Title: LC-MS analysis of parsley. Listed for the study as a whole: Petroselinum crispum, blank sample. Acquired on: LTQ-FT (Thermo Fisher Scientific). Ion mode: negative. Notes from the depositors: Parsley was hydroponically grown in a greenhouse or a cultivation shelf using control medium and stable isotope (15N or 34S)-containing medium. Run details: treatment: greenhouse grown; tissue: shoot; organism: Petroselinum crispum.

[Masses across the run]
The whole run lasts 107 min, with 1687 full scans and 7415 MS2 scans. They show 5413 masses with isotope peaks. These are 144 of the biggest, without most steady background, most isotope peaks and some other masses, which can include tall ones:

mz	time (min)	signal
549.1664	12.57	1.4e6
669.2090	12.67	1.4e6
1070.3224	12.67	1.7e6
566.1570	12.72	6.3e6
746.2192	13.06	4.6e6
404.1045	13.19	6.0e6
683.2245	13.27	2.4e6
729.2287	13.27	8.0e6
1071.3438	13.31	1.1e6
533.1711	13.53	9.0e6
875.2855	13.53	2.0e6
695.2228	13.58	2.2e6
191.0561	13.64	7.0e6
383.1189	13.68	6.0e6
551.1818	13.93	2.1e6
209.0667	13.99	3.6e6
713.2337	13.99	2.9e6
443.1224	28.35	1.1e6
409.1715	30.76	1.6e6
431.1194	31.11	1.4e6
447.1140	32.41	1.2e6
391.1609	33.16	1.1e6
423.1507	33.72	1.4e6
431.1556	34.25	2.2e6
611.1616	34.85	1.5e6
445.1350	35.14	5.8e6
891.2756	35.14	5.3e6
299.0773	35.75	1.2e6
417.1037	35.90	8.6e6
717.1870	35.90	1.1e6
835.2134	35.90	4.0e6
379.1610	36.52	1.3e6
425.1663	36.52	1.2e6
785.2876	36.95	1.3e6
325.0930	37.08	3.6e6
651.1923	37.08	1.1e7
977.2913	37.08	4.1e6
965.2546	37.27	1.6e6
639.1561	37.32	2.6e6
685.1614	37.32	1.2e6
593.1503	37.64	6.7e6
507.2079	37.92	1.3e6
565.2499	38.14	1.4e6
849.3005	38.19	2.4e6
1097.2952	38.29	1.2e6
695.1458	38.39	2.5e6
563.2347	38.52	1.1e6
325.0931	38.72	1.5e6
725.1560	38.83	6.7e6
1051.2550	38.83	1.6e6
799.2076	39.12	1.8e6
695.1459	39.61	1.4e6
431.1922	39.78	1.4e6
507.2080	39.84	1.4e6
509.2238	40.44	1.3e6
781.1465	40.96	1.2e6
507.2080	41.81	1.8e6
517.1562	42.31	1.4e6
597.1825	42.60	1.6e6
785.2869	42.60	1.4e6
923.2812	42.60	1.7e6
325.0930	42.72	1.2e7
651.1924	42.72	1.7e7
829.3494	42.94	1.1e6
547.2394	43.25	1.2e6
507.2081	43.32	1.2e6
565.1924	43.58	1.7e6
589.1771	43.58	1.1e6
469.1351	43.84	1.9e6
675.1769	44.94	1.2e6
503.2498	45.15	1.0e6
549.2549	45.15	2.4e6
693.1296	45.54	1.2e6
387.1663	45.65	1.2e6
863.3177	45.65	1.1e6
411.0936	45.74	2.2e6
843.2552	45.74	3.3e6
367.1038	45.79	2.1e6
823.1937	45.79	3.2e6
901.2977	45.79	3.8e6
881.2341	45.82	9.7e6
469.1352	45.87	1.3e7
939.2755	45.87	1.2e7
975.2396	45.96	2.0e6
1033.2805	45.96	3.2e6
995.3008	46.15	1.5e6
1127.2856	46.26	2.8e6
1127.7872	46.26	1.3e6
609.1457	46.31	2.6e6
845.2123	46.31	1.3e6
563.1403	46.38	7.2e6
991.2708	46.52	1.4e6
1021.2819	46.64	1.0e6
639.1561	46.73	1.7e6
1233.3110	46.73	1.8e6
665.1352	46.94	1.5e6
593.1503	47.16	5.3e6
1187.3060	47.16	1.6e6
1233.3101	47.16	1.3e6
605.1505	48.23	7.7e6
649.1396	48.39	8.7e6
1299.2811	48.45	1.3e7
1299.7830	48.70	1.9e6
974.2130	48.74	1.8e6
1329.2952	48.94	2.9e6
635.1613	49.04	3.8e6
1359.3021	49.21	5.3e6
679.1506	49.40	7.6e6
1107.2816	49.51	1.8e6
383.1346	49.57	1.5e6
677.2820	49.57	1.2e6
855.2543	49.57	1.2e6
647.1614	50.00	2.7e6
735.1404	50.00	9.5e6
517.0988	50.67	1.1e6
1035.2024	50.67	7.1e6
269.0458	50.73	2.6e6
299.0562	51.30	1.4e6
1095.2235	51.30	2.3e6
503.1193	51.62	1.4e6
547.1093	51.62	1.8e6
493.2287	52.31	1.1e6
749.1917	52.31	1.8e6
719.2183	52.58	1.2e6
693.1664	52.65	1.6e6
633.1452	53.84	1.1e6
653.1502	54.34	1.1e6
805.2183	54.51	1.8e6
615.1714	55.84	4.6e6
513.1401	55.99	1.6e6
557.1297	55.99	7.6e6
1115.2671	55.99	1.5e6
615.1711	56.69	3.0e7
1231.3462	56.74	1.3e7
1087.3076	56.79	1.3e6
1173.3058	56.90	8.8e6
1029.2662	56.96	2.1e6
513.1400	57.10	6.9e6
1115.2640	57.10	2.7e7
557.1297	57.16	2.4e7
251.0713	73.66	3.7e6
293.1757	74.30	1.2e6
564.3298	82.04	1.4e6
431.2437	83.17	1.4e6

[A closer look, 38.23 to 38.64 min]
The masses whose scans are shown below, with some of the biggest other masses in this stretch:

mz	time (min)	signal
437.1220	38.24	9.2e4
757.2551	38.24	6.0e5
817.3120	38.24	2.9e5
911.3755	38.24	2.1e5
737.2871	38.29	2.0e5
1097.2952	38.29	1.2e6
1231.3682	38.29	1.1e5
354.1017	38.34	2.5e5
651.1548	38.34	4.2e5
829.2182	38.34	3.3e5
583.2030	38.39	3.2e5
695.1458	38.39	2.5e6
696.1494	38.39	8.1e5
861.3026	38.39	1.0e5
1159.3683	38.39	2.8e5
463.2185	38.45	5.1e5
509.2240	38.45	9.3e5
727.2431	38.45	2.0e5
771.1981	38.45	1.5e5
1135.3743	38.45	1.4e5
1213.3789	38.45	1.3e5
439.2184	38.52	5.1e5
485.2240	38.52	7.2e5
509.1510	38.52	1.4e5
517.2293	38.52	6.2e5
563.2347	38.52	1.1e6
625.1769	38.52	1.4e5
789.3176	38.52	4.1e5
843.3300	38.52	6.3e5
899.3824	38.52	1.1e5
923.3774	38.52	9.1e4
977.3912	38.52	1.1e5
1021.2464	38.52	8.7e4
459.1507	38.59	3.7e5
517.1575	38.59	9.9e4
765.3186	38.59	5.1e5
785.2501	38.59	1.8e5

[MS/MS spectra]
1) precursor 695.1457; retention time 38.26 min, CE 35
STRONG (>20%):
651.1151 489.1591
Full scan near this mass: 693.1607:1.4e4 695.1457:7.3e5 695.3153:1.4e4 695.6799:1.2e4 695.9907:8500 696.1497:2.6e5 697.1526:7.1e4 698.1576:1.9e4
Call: Tentative composition C30H31O19-. This scan alone may not settle the call.

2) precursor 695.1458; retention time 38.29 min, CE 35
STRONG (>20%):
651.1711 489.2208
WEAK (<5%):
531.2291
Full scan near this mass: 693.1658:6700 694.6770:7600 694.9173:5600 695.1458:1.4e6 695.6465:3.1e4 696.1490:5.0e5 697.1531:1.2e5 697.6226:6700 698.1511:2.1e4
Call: Tentative composition C30H31O19-. This scan alone may not settle the call. Much of the strong signal is not assigned to this ion.

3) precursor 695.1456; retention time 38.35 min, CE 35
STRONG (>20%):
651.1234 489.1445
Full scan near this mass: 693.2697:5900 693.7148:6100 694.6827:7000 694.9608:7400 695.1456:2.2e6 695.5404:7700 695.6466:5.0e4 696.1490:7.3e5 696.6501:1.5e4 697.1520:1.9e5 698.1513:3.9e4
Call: Tentative composition C30H31O19-. Confidence 0.64.
Fragment ions:
- 651.1234: C28H27O18-

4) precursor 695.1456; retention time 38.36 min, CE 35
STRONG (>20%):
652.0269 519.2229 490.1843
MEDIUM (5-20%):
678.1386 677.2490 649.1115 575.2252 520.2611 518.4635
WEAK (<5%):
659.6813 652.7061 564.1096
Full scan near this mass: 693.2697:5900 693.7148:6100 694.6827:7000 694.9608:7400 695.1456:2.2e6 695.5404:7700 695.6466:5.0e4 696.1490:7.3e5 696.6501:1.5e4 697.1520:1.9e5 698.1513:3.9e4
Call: Tentative composition C30H31O19-. Much of the strong signal is not assigned to this ion.

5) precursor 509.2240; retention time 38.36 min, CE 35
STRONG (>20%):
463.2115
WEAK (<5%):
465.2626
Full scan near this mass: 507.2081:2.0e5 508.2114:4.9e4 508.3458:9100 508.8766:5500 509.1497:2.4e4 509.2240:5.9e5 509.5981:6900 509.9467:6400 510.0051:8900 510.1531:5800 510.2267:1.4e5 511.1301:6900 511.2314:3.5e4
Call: Tentative composition C22H37O13-.

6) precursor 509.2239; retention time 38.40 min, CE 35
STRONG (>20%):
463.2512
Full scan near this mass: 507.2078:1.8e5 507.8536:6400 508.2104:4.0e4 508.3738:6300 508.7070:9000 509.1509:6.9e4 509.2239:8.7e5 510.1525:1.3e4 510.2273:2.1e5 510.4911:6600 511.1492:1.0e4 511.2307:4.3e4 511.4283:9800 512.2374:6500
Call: Tentative composition C22H37O13-. Another ion of the same compound would help confirm this. Much of the strong signal is not assigned to this ion.

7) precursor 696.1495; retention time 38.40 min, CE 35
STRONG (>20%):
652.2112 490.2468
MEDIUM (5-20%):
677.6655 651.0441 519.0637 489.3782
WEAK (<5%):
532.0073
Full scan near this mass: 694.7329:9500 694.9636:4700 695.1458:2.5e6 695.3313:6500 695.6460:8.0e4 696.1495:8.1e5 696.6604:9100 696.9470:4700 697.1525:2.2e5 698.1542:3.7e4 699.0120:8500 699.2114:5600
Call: Tentative composition C30H31O19-. What was isolated is the M+1 isotope of that ion.

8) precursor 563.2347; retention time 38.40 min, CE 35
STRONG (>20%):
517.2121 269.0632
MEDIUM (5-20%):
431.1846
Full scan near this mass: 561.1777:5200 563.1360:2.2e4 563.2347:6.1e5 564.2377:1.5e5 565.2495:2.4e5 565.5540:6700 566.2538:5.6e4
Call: Tentative composition C25H39O14-. This scan alone may not settle the call. Much of the strong signal is not assigned to this ion.

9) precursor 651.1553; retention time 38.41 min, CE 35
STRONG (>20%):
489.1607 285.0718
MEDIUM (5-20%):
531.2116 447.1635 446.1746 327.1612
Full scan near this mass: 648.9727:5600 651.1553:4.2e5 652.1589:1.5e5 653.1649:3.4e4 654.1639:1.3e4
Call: Tentative composition C29H31O17-. This scan alone may not settle the call.

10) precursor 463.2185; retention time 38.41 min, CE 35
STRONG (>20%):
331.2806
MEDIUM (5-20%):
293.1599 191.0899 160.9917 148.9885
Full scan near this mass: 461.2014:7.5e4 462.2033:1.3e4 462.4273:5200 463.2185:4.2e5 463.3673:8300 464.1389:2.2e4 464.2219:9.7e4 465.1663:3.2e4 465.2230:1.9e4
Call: Tentative composition C21H35O11-. This scan alone may not settle the call. Much of the strong signal is not assigned to this ion.

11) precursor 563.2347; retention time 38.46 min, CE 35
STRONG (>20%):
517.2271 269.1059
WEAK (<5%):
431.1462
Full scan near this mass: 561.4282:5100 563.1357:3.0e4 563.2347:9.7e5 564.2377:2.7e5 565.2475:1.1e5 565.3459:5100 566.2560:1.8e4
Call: Tentative composition C25H39O14-. Confidence 0.89.
Fragment ions:
- 517.2271: C24H37O12-

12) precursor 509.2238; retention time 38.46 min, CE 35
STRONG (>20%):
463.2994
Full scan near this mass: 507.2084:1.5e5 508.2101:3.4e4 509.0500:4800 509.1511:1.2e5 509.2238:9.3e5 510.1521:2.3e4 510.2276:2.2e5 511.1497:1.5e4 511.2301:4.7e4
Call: Tentative composition C22H37O13-. Another ion of the same compound would help confirm this. Much of the strong signal is not assigned to this ion.

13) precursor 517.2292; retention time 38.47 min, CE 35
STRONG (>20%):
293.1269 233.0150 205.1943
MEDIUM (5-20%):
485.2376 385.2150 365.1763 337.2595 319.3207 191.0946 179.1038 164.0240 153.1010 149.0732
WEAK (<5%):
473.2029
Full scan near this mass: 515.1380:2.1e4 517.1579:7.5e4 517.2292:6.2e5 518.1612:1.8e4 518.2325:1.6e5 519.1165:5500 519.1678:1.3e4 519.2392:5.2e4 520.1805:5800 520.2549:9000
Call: Tentative composition C24H37O12-. Another ion of the same compound would help confirm this.

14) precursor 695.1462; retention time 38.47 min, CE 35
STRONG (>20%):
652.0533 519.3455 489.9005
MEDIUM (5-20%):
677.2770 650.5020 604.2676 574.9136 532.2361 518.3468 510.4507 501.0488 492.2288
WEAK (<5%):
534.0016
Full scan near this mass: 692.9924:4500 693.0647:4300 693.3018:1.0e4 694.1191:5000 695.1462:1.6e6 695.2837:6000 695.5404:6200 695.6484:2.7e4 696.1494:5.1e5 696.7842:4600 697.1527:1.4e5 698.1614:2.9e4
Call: Tentative composition C30H31O19-. Much of the strong signal is not assigned to this ion.

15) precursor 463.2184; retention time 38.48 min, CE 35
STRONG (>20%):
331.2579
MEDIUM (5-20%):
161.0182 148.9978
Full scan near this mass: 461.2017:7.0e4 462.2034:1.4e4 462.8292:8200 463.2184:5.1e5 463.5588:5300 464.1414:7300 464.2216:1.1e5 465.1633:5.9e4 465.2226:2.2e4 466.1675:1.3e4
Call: Tentative composition C21H35O11-. This scan alone may not settle the call. Much of the strong signal is not assigned to this ion.

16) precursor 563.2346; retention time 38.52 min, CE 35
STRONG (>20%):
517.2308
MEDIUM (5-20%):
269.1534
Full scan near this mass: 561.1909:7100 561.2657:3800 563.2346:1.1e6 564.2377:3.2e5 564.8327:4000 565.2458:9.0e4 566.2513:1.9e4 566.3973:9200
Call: Ion formula C25H39O14-; adduct and structure open. Confidence 0.94.
Fragment ions:
- 517.2308: C24H37O12-

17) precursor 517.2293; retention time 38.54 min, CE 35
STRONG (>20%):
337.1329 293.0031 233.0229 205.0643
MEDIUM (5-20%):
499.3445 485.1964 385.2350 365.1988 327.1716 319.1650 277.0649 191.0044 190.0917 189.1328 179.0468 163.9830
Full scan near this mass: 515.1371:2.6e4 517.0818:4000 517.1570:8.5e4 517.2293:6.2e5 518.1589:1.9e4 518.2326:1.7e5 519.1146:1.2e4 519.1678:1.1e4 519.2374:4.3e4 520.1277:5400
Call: Elutes with scan 16, which has this ion among its fragments, so it may be a piece broken off in the ion source. Going by this scan only: Ion formula C24H37O12-; adduct and structure open. Another ion of the same compound would help confirm this.

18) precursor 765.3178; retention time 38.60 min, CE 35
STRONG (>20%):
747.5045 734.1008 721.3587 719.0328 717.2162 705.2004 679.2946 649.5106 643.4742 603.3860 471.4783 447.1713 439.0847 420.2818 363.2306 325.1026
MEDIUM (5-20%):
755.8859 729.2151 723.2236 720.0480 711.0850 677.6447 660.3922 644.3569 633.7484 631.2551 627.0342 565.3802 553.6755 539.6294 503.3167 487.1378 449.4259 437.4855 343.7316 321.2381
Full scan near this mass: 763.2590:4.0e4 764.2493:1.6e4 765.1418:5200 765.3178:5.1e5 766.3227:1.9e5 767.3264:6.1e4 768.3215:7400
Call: Tentative composition C34H53O19-. Much of the strong signal is not assigned to this ion.

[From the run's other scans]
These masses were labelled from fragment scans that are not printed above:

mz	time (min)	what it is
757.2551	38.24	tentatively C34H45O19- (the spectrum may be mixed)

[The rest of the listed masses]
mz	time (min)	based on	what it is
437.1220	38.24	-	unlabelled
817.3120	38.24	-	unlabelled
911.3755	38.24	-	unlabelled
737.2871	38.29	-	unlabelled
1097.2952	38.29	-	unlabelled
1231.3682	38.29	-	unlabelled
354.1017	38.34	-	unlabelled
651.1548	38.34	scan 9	tentatively C29H31O17-
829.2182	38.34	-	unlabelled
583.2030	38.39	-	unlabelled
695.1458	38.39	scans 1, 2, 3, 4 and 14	tentatively C30H31O19-
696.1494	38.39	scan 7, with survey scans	probably an isotope peak of 695.1458
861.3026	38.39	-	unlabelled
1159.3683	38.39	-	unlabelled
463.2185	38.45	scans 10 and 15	tentatively C21H35O11- (the spectrum may be mixed)
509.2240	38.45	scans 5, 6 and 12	tentatively C22H37O13-
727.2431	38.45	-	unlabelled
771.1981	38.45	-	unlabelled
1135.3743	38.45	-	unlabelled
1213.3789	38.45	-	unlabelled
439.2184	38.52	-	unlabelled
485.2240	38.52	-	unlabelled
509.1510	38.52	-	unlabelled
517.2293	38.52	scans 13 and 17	tentatively C24H37O12-
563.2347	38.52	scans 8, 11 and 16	tentatively C25H39O14- (the spectrum may be mixed)
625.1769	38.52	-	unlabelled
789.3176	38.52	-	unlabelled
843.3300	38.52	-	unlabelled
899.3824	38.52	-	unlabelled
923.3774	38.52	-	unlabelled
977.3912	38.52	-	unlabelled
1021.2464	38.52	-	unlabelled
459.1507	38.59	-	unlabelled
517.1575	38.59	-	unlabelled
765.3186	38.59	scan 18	tentatively C34H53O19- (the spectrum may be mixed)
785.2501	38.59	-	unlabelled